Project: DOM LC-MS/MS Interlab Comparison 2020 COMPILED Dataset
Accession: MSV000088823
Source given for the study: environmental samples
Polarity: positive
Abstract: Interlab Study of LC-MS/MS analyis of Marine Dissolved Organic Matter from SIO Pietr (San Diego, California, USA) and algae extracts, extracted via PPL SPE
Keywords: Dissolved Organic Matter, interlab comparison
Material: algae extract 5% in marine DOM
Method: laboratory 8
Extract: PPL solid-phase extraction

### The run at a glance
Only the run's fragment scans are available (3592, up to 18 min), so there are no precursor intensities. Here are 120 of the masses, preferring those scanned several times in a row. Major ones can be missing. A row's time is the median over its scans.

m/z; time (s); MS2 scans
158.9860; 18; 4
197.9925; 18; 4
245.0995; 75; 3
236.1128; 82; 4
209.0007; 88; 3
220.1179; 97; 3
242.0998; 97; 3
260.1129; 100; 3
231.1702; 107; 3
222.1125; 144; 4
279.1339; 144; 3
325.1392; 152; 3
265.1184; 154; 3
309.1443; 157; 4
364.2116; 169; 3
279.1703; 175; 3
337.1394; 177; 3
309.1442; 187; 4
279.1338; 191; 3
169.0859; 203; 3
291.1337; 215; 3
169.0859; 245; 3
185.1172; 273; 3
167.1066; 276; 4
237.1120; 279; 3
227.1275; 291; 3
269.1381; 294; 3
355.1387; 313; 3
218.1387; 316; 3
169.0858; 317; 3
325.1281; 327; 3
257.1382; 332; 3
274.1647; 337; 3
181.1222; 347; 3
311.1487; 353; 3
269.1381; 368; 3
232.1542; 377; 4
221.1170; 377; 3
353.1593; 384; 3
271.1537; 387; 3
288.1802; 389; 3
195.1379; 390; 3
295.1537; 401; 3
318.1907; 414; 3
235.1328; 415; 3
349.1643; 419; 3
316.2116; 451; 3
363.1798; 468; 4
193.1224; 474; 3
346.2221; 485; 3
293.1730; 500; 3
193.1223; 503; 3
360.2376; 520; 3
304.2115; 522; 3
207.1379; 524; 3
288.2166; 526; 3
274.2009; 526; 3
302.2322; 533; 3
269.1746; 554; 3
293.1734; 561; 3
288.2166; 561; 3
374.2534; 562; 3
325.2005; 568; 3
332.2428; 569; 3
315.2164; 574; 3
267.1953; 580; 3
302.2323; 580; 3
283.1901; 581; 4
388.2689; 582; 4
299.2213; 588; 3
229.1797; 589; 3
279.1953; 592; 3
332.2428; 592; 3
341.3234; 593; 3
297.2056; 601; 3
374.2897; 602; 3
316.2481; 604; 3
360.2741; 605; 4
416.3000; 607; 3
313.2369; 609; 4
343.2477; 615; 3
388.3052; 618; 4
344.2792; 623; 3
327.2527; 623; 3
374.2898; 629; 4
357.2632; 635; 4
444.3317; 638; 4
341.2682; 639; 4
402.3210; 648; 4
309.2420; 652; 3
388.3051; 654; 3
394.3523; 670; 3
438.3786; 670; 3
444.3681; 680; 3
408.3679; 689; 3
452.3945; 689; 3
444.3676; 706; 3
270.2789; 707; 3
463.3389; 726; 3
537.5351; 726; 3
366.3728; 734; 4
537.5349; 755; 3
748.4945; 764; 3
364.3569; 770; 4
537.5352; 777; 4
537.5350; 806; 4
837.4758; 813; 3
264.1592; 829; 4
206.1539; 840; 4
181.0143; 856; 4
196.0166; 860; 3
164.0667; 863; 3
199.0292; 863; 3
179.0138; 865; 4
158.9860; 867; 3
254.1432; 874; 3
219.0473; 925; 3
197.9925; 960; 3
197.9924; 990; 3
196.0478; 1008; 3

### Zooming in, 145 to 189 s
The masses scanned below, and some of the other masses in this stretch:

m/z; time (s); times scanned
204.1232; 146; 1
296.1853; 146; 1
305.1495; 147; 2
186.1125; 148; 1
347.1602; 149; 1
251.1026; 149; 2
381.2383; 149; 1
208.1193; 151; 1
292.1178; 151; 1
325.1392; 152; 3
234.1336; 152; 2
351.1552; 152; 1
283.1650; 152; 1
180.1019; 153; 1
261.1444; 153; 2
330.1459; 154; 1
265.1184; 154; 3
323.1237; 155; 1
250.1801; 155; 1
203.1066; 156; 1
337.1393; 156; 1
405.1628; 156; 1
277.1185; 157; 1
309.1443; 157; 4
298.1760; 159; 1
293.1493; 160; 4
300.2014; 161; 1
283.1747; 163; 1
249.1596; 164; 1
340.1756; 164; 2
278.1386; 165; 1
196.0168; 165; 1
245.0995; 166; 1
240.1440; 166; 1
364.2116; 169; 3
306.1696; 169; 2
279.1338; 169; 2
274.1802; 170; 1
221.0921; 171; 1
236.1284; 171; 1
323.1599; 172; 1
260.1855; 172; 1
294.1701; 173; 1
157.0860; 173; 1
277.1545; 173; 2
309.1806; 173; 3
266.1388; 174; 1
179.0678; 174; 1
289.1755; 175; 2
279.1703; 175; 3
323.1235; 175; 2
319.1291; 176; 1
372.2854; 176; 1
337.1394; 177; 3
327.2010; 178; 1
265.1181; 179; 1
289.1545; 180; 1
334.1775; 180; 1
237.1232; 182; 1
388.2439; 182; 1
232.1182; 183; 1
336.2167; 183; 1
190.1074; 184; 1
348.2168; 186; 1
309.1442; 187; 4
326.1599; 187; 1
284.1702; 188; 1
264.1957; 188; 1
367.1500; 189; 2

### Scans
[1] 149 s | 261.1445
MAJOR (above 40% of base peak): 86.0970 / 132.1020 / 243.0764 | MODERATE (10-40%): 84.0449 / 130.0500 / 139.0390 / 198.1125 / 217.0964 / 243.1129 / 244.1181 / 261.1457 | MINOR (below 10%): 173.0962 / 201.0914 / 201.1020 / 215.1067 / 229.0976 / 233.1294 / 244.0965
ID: C11H21N2O5+; most likely C11H20N2O5 as [M+H]+. No structure assigned. Likely class: Carboxylic acids and derivatives.
Peak assignments: 84.0449 C4H6NO+; 86.0970 C5H12N+; 130.0500 C5H8NO3+; 132.1020 C6H14NO2+; 139.0390 C7H7O3+; 198.1125 C10H16NO3+ (loss of CH5NO2); 244.1181 C11H18NO5+ (loss of NH3); 261.1457 C11H21N2O5+ precursor

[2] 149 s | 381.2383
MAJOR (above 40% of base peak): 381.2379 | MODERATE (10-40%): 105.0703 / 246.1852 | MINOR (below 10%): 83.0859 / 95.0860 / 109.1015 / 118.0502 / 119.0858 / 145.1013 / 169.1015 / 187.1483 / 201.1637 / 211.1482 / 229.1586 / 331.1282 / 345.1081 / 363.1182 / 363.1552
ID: Best ion formula, uncertain: C20H33N2O5+. This ion alone may not settle the call.
Peak assignments: 83.0859 C6H11+; 95.0860 C7H11+; 105.0703 C8H9+; 109.1015 C8H13+; 118.0502 C4H8NO3+; 119.0858 C9H11+; 145.1013 C11H13+; 169.1015 C13H13+; 187.1483 C14H19+; 201.1637 C15H21+; 229.1586 C16H21O+; 246.1852 C16H24NO+; 381.2379 C20H33N2O5+ precursor

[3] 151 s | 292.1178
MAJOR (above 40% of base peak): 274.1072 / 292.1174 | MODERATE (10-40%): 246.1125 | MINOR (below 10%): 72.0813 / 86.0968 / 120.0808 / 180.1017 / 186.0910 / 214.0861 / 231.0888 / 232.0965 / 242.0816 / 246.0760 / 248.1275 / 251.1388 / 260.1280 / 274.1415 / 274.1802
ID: C15H18NO5+; most likely C15H17NO5 as [M+H]+. No structure assigned.
Peak assignments: 180.1017 C10H14NO2+; 214.0861 C13H12NO2+ (loss of C2H6O3); 242.0816 C14H12NO3+; 246.1125 C14H16NO3+ (loss of CH2O2); 274.1072 C15H16NO4+ (loss of H2O); 292.1174 C15H18NO5+ precursor

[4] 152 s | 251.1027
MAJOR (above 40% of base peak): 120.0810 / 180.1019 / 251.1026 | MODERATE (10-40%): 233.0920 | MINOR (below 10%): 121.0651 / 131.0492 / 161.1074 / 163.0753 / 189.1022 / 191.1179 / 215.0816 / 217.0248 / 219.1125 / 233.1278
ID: Ion formula C12H15N2O4+; adduct and structure open.
Peak assignments: 120.0810 C8H10N+; 180.1019 C10H14NO2+ (loss of C2HNO2); 233.0920 C12H13N2O3+ (loss of H2O); 251.1026 C12H15N2O4+ precursor

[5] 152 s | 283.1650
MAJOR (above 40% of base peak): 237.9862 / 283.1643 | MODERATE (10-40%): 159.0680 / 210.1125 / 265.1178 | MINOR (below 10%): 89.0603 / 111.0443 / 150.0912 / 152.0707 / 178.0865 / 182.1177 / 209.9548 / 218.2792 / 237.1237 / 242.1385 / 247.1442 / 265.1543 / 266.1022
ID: Best ion formula, uncertain: C14H23N2O4+. This ion alone may not settle the call.

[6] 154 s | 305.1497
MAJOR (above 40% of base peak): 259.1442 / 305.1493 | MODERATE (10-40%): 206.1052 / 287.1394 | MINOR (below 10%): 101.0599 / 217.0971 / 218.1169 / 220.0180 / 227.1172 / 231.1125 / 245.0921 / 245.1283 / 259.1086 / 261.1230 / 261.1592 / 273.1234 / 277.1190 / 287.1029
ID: Ion formula C16H21N2O4+; adduct and structure open.
Peak assignments: 101.0599 C5H9O2+; 206.1052 C11H14N2O2+•; 231.1125 C13H15N2O2+ (loss of C3H6O2); 245.1283 C14H17N2O2+ (loss of C2H4O2); 259.1442 C15H19N2O2+ (loss of CH2O2); 273.1234 C15H17N2O3+ (loss of CH4O); 287.1394 C16H19N2O3+ (loss of H2O); 305.1493 C16H21N2O4+ precursor

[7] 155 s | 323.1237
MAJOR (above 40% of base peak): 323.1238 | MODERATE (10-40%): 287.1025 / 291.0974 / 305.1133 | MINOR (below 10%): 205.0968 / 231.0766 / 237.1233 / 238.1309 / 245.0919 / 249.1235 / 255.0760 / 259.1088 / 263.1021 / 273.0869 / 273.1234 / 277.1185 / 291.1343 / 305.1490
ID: Ion formula C15H19N2O6+; adduct and structure open.
Peak assignments: 205.0968 C11H13N2O2+; 231.0766 C12H11N2O3+ (loss of C3H8O3); 237.1233 C12H17N2O3+ (loss of C3H2O3); 245.0919 C13H13N2O3+ (loss of C2H6O3); 249.1235 C13H17N2O3+ (loss of C2H2O3); 255.0760 C14H11N2O3+; 259.1088 C14H15N2O3+ (loss of CH2O2 + H2O); 273.0869 C14H13N2O4+; 277.1185 C14H17N2O4+ (loss of CH2O2); 287.1025 C15H15N2O4+ (loss of 2 H2O); 291.0974 C14H15N2O5+ (loss of CH4O); 305.1133 C15H17N2O5+ (loss of H2O); 323.1238 C15H19N2O6+ precursor

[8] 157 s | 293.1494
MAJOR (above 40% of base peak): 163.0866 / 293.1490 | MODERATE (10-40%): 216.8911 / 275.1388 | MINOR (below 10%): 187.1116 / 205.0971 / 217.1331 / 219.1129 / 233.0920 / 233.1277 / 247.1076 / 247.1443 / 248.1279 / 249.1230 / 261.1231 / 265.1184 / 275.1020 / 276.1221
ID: Best ion formula, uncertain: C15H21N2O4+.
Peak assignments: 163.0866 C9H11N2O+; 247.1076 C13H15N2O3+ (loss of C2H6O); 247.1443 C14H19N2O2+ (loss of CH2O2); 248.1279 C14H18NO3+ (loss of CH3NO); 261.1231 C14H17N2O3+ (loss of CH4O); 275.1388 C15H19N2O3+ (loss of H2O); 293.1490 C15H21N2O4+ precursor

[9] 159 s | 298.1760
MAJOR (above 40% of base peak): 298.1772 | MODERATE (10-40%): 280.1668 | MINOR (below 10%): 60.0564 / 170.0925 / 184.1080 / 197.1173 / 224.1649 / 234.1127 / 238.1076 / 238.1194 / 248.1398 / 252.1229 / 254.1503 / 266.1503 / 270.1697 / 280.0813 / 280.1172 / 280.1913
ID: Best ion formula, uncertain: C14H24N3O4+.
Peak assignments: 170.0925 C7H12N3O2+; 184.1080 C8H14N3O2+; 197.1173 C11H17O3+; 224.1649 C13H22NO2+ (loss of CH2N2O2); 234.1127 C13H16NO3+; 238.1076 C12H16NO4+ (loss of C2H8N2); 238.1194 C11H16N3O3+ (loss of C3H8O); 248.1398 C13H18N3O2+; 252.1229 C13H18NO4+ (loss of CH6N2); 254.1503 C12H20N3O3+ (loss of C2H4O); 266.1503 C13H20N3O3+ (loss of CH4O); 280.1668 C14H22N3O3+ (loss of H2O); 298.1772 C14H24N3O4+ precursor

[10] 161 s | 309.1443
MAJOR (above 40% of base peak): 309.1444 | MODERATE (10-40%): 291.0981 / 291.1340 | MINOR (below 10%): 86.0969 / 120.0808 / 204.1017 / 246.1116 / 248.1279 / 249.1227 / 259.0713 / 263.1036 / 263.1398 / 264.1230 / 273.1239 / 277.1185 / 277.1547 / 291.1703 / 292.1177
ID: Ion formula C15H21N2O5+; adduct and structure open.
Peak assignments: 86.0969 C5H12N+; 120.0808 C8H10N+; 204.1017 C12H14NO2+; 248.1279 C14H18NO3+ (loss of CH3NO2); 263.1036 C13H15N2O4+ (loss of C2H6O); 263.1398 C14H19N2O3+ (loss of CH2O2); 264.1230 C14H18NO4+ (loss of CH3NO); 273.1239 C15H17N2O3+ (loss of 2 H2O); 277.1185 C14H17N2O4+ (loss of CH4O); 291.1340 C15H19N2O4+ (loss of H2O); 292.1177 C15H18NO5+ (loss of NH3); 309.1444 C15H21N2O5+ precursor

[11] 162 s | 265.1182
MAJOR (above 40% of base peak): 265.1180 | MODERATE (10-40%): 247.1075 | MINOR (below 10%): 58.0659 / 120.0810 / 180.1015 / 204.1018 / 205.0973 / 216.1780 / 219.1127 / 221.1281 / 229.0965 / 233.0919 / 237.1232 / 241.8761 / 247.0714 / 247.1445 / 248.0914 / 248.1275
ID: Ion formula C13H17N2O4+; adduct and structure open.
Peak assignments: 58.0659 C3H8N+; 120.0810 C8H10N+; 180.1015 C10H14NO2+ (loss of C3H3NO2); 204.1018 C12H14NO2+ (loss of CH3NO2); 205.0973 C11H13N2O2+ (loss of C2H4O2); 219.1127 C12H15N2O2+ (loss of CH2O2); 221.1281 C12H17N2O2+ (loss of CO2); 233.0919 C12H13N2O3+ (loss of CH4O); 237.1232 C12H17N2O3+ (loss of CO); 247.1075 C13H15N2O3+ (loss of H2O); 248.0914 C13H14NO4+ (loss of NH3); 265.1180 C13H17N2O4+ precursor

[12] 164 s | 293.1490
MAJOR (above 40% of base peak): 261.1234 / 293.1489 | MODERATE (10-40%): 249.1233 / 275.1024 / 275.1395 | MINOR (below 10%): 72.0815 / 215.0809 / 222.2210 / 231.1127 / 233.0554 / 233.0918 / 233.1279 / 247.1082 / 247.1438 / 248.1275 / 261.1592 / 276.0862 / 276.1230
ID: Ion formula C15H21N2O4+; adduct and structure open.
Peak assignments: 72.0815 C4H10N+; 215.0809 C12H11N2O2+; 231.1127 C13H15N2O2+ (loss of C2H6O2); 233.0918 C12H13N2O3+ (loss of C3H8O); 233.1279 C13H17N2O2+ (loss of C2H4O2); 247.1082 C13H15N2O3+ (loss of C2H6O); 247.1438 C14H19N2O2+ (loss of CH2O2); 249.1233 C13H17N2O3+ (loss of C2H4O); 261.1234 C14H17N2O3+ (loss of CH4O); 275.1395 C15H19N2O3+ (loss of H2O); 276.1230 C15H18NO4+ (loss of NH3); 293.1489 C15H21N2O4+ precursor

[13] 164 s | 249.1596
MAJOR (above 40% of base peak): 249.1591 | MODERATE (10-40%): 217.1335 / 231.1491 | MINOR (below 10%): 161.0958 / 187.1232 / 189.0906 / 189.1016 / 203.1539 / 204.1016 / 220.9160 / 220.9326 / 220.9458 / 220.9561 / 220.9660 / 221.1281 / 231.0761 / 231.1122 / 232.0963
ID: Ion formula C14H21N2O2+; adduct and structure open. This ion alone may not settle the call.
Peak assignments: 161.0958 C11H13O+ (loss of C3H8N2O); 187.1232 C12H15N2+ (loss of C2H6O2); 189.0906 C12H13O2+ (loss of C2H8N2); 189.1016 C11H13N2O+ (loss of C3H8O); 203.1539 C13H19N2+ (loss of CH2O2); 204.1016 C12H14NO2+ (loss of C2H7N); 217.1335 C13H17N2O+ (loss of CH4O); 221.1281 C12H17N2O2+ (loss of C2H4); 231.1491 C14H19N2O+ (loss of H2O); 249.1591 C14H21N2O2+ precursor

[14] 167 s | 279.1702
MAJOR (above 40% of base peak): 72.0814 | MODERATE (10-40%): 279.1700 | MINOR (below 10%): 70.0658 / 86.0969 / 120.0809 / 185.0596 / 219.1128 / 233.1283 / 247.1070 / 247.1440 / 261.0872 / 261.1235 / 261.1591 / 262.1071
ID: C15H23N2O3+; most likely C15H22N2O3 as [M+H]+. No structure assigned. Likely class: Carboxylic acids and derivatives.
Peak assignments: 72.0814 C4H10N+; 279.1700 C15H23N2O3+ precursor

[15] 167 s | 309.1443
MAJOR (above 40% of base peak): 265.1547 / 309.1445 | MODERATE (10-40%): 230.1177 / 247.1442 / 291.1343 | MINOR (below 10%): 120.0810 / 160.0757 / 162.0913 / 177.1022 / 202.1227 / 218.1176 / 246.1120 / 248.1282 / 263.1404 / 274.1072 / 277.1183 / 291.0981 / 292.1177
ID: Ion formula C15H21N2O5+; adduct and structure open.
Peak assignments: 120.0810 C8H10N+; 160.0757 C10H10NO+; 162.0913 C10H12NO+; 177.1022 C10H13N2O+; 202.1227 C13H16NO+; 218.1176 C13H16NO2+ (loss of C2H5NO3); 230.1177 C14H16NO2+ (loss of CH5NO3); 246.1120 C14H16NO3+ (loss of CH5NO2); 247.1442 C14H19N2O2+ (loss of CH2O3); 248.1282 C14H18NO3+ (loss of CH3NO2); 263.1404 C14H19N2O3+ (loss of CH2O2); 265.1547 C14H21N2O3+ (loss of CO2); 274.1072 C15H16NO4+ (loss of H2O + NH3); 277.1183 C14H17N2O4+ (loss of CH4O); 291.1343 C15H19N2O4+ (loss of H2O); 292.1177 C15H18NO5+ (loss of NH3); 309.1445 C15H21N2O5+ precursor

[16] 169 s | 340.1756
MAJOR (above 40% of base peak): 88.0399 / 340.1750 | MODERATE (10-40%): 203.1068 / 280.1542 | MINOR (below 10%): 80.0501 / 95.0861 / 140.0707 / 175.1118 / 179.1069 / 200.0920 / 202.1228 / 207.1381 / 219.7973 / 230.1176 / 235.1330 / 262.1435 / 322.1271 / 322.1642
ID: C17H26NO6+; most likely C17H25NO6 as [M+H]+. No structure assigned.
Peak assignments: 80.0501 C5H6N+; 88.0399 C3H6NO2+; 95.0861 C7H11+; 140.0707 C7H10NO2+; 175.1118 C12H15O+; 179.1069 C11H15O2+; 200.0920 C9H14NO4+; 202.1228 C13H16NO+; 203.1068 C13H15O2+; 207.1381 C13H19O2+; 230.1176 C14H16NO2+; 235.1330 C14H19O3+; 262.1435 C15H20NO3+ (loss of C2H6O3); 280.1542 C15H22NO4+ (loss of C2H4O2); 340.1750 C17H26NO6+ precursor

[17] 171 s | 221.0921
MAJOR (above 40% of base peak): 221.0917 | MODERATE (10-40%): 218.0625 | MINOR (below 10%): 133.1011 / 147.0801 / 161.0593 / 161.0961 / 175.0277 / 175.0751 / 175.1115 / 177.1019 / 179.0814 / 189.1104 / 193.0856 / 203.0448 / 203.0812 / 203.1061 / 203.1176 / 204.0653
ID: Best ion formula, uncertain: C11H13N2O3+.

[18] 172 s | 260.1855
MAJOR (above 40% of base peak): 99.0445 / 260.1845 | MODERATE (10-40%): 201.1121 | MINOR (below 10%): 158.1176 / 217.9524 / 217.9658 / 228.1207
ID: Mass differences fit C3H9N to 201.1121. Formula candidates: C13H26NO4+ 0.85. If C13H26NO4+: peaks explained: 201.1121 C10H17O4+, 99.0445 C5H7O2+.

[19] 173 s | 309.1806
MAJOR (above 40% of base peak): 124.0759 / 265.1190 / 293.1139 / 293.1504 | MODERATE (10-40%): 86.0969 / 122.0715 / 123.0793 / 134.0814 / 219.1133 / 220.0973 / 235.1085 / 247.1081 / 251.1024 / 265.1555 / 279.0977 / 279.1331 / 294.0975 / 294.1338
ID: C16H25N2O4+; most likely C16H24N2O4 as [M+H]+. No structure assigned. Likely class: Carboxylic acids and derivatives. A better scan would help confirm this.
Peak assignments: 86.0969 C5H12N+; 124.0759 C7H10NO+; 134.0814 C5H12NO3+; 219.1133 C12H15N2O2+ (loss of C4H10O2); 220.0973 C12H14NO3+ (loss of C4H11NO); 235.1085 C12H15N2O3+ (loss of C4H10O); 247.1081 C13H15N2O3+; 251.1024 C12H15N2O4+ (loss of C4H10); 265.1190 C13H17N2O4+ (loss of C3H8); 265.1555 C14H21N2O3+ (loss of C2H4O); 293.1504 C15H21N2O4+ (loss of CH4)
Structure candidates for C16H24N2O4 [M+H]+, most likely first: COC(=O)C(Cc1ccc(O)cc1)NC(=O)C(N)CC(C)C: 16%; not listed: 84%

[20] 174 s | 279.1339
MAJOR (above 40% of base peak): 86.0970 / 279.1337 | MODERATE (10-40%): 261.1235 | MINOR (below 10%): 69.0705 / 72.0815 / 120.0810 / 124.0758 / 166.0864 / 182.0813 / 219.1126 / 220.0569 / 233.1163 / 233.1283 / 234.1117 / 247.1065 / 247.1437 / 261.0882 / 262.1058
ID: Ion formula C14H19N2O4+; adduct and structure open. Likely class: Carboxylic acids and derivatives.
Peak assignments: 69.0705 C5H9+; 86.0970 C5H12N+; 120.0810 C8H10N+; 166.0864 C9H12NO2+; 261.1235 C14H17N2O3+ (loss of H2O); 279.1337 C14H19N2O4+ precursor

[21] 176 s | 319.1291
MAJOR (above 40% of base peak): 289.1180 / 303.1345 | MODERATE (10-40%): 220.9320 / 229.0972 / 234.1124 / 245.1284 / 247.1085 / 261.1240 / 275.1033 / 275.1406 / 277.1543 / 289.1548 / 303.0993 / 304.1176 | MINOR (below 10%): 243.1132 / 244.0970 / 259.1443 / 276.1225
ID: Best ion formula, uncertain: C16H19N2O5+. A better scan would help confirm this.

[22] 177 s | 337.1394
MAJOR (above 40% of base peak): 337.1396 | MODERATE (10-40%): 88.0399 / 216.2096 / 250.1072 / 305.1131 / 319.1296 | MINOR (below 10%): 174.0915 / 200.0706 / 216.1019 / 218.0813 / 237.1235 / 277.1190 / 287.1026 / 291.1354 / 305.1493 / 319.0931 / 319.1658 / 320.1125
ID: Ion formula C16H21N2O6+; adduct and structure open.
Peak assignments: 88.0399 C3H6NO2+; 174.0915 C11H12NO+; 200.0706 C12H10NO2+; 216.1019 C13H14NO2+; 218.0813 C12H12NO3+; 237.1235 C12H17N2O3+; 250.1072 C13H16NO4+ (loss of C3H5NO2); 277.1190 C14H17N2O4+ (loss of C2H4O2); 287.1026 C15H15N2O4+; 291.1354 C15H19N2O4+ (loss of CH2O2); 305.1131 C15H17N2O5+ (loss of CH4O); 319.1296 C16H19N2O5+ (loss of H2O); 320.1125 C16H18NO6+ (loss of NH3); 337.1396 C16H21N2O6+ precursor

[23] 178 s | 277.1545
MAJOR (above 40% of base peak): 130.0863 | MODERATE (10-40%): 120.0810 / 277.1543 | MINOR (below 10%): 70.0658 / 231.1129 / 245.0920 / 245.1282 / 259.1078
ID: Ion formula C15H21N2O3+; adduct and structure open. Likely class: Carboxylic acids and derivatives.
Peak assignments: 70.0658 C4H8N+; 120.0810 C8H10N+; 130.0863 C6H12NO2+; 277.1543 C15H21N2O3+ precursor

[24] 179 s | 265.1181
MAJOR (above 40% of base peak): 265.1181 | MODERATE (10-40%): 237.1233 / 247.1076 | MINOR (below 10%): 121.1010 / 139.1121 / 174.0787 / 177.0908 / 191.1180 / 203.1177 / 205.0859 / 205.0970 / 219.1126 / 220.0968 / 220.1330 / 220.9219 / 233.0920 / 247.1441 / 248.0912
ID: Ion formula C13H17N2O4+; adduct and structure open.
Peak assignments: 121.1010 C9H13+; 139.1121 C9H15O+; 174.0787 C10H10N2O+•; 177.0908 C11H13O2+ (loss of C2H4N2O2); 191.1180 C11H15N2O+ (loss of C2H2O3); 203.1177 C12H15N2O+ (loss of CH2O3); 205.0859 C12H13O3+ (loss of CH4N2O); 205.0970 C11H13N2O2+ (loss of C2H4O2); 219.1126 C12H15N2O2+ (loss of CH2O2); 220.0968 C12H14NO3+ (loss of CH3NO); 233.0920 C12H13N2O3+ (loss of CH4O); 237.1233 C12H17N2O3+ (loss of CO); 247.1076 C13H15N2O3+ (loss of H2O); 248.0912 C13H14NO4+ (loss of NH3); 265.1181 C13H17N2O4+ precursor

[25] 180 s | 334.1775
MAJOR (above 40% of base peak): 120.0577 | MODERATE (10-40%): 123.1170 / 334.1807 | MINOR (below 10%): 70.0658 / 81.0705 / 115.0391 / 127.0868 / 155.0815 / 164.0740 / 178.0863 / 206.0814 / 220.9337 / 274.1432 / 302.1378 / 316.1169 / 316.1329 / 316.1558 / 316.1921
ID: Formula candidates: C15H29NO5P+ 0.52. The first would be C15H28NO5P as [M+H]+. If C15H29NO5P+: assigned ions: 178.0863 C10H12NO2+, 123.1170 C9H15+.

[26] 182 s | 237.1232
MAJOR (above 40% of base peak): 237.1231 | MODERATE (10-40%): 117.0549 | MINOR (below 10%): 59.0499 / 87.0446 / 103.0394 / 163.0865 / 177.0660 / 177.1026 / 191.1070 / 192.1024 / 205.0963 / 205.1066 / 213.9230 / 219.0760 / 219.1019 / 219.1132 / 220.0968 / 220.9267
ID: Ion formula C12H17N2O3+; adduct and structure open.
Peak assignments: 59.0499 C3H7O+; 87.0446 C4H7O2+; 103.0394 C4H7O3+; 117.0549 C5H9O3+; 163.0865 C9H11N2O+ (loss of C3H6O2); 177.0660 C9H9N2O2+ (loss of C3H8O); 177.1026 C10H13N2O+ (loss of C2H4O2); 192.1024 C11H14NO2+ (loss of CH3NO); 219.1132 C12H15N2O2+ (loss of H2O); 220.0968 C12H14NO3+ (loss of NH3); 237.1231 C12H17N2O3+ precursor

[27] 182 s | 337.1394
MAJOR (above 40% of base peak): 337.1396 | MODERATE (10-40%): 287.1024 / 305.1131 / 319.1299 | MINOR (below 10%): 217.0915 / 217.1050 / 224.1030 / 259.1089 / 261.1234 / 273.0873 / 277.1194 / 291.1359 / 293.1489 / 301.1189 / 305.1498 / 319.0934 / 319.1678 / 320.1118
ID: Best ion formula, uncertain: C16H21N2O6+.
Peak assignments: 259.1089 C14H15N2O3+ (loss of C2H6O3); 261.1234 C14H17N2O3+ (loss of C2H4O3); 273.0873 C14H13N2O4+; 277.1194 C14H17N2O4+ (loss of C2H4O2); 287.1024 C15H15N2O4+; 301.1189 C16H17N2O4+ (loss of 2 H2O); 305.1131 C15H17N2O5+ (loss of CH4O); 319.1299 C16H19N2O5+ (loss of H2O); 337.1396 C16H21N2O6+ precursor

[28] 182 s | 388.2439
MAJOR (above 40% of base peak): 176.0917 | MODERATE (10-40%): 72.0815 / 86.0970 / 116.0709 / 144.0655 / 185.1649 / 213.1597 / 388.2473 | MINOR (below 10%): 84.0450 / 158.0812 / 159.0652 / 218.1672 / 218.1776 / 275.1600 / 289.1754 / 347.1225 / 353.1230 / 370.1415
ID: C18H34N3O6+; most likely C18H33N3O6 as [M+H]+. No structure assigned. Likely class: Polypeptides.
Peak assignments: 72.0815 C4H10N+; 84.0450 C4H6NO+; 86.0970 C5H12N+; 116.0709 C5H10NO2+; 144.0655 C6H10NO3+; 158.0812 C7H12NO3+; 159.0652 C7H11O4+; 176.0917 C7H14NO4+; 185.1649 C10H21N2O+; 213.1597 C11H21N2O2+; 275.1600 C12H23N2O5+; 388.2473 C18H34N3O6+ precursor

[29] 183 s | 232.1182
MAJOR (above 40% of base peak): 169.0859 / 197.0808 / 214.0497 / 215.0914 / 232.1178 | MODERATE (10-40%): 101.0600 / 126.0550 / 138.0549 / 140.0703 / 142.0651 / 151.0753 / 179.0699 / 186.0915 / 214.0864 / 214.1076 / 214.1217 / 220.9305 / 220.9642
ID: Ion formula C10H18NO5+; adduct and structure open.
Peak assignments: 101.0600 C5H9O2+; 126.0550 C6H8NO2+; 138.0549 C7H8NO2+; 140.0703 C7H10NO2+ (loss of C3H8O3); 142.0651 C10H8N+; 151.0753 C9H11O2+; 169.0859 C9H13O3+ (loss of CH5NO2); 179.0699 C10H11O3+ (loss of 2 H2O + NH3); 197.0808 C10H13O4+ (loss of H2O + NH3); 214.1076 C10H16NO4+ (loss of H2O); 215.0914 C10H15O5+ (loss of NH3); 232.1178 C10H18NO5+ precursor

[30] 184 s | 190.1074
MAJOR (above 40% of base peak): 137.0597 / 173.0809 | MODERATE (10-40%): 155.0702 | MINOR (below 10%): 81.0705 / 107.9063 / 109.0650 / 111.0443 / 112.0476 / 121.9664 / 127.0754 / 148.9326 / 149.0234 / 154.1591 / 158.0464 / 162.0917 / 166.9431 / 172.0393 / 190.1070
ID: Ion formula C8H16NO4+; adduct and structure open.
Peak assignments: 81.0705 C6H9+; 109.0650 C7H9O+; 111.0443 C6H7O2+; 127.0754 C7H11O2+ (loss of CH5NO2); 137.0597 C8H9O2+ (loss of 2 H2O + NH3); 155.0702 C8H11O3+ (loss of H2O + NH3); 173.0809 C8H13O4+ (loss of NH3); 190.1070 C8H16NO4+ precursor

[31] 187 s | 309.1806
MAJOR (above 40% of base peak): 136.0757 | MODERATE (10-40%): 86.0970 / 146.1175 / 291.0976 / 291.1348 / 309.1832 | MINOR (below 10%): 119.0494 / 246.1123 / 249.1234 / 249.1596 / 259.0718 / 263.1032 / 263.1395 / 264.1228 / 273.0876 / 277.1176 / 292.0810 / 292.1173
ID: C16H25N2O4+; most likely C16H24N2O4 as [M+H]+. No structure assigned. Likely class: Carboxylic acids and derivatives.
Peak assignments: 86.0970 C5H12N+; 136.0757 C8H10NO+; 146.1175 C7H16NO2+; 249.1596 C14H21N2O2+ (loss of C2H4O2); 263.1395 C14H19N2O3+ (loss of C2H6O); 309.1832 C16H25N2O4+ precursor

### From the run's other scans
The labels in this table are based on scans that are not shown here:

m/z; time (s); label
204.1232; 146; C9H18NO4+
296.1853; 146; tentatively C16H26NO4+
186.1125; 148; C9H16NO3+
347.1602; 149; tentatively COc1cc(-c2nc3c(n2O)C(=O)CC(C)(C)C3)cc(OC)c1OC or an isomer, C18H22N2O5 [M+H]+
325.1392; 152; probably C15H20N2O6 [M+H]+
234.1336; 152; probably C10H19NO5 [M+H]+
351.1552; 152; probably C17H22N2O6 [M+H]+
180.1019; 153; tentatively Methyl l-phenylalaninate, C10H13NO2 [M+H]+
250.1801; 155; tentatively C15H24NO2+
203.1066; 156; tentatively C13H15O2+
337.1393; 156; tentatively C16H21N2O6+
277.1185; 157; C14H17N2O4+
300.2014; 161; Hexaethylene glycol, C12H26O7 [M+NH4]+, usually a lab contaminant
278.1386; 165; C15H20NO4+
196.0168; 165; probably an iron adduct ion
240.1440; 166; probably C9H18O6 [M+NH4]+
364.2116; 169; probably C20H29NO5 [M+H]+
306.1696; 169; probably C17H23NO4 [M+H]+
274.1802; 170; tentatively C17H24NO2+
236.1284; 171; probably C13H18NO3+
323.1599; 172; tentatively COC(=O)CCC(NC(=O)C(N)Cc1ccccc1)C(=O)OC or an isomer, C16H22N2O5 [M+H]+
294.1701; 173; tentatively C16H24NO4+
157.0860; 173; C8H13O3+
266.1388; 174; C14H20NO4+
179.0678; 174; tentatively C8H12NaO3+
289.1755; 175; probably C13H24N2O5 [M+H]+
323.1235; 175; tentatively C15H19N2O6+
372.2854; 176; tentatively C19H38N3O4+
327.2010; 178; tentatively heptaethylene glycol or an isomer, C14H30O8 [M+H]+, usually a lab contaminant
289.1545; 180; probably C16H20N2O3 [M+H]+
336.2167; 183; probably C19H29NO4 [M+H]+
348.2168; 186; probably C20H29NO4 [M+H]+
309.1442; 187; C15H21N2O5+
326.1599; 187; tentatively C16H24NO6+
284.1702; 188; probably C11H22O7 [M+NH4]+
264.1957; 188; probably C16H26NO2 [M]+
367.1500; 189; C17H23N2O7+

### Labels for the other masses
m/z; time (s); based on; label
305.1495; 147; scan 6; C16H21N2O4+
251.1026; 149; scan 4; C12H15N2O4+
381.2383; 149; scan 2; tentatively C20H33N2O5+
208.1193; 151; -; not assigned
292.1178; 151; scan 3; probably C15H17NO5 [M+H]+
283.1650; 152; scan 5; tentatively C14H23N2O4+
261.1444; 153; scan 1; probably C11H20N2O5 [M+H]+
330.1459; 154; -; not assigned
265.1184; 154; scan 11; C13H17N2O4+
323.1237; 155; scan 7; C15H19N2O6+
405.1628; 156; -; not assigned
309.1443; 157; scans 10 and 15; C15H21N2O5+
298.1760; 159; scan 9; tentatively C14H24N3O4+
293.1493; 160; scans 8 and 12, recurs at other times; tentatively C15H21N2O4+ (perhaps background, or a peak's tail)
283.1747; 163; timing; probably [M+H]+ of the molecule that gives 300.2014 (Hexaethylene glycol), usually a lab contaminant
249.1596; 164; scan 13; probably C14H21N2O2+
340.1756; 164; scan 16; probably C17H25NO6 [M+H]+
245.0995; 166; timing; probably [M+Na]+ of the molecule that gives 240.1440 (C9H18O6)
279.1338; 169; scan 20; C14H19N2O4+
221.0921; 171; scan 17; tentatively C11H13N2O3+
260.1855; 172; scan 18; not assigned
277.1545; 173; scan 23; C15H21N2O3+
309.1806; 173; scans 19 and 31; probably C16H24N2O4 [M+H]+
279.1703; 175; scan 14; probably C15H22N2O3 [M+H]+
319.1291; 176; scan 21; tentatively C16H19N2O5+
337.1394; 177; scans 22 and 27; C16H21N2O6+
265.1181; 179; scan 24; C13H17N2O4+
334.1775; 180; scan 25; not assigned
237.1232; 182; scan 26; C12H17N2O3+
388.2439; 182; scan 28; probably C18H33N3O6 [M+H]+
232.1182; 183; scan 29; C10H18NO5+
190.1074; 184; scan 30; C8H16NO4+

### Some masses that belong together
- At 161 s, 2 masses probably come from one molecule, Hexaethylene glycol (C12H26O7), usually a lab contaminant: 300.2014 [M+NH4]+ and 283.1747 [M+H]+.
- At 166 s, 2 masses probably come from one molecule, C9H18O6: 240.1440 [M+NH4]+ and 245.0995 [M+Na]+.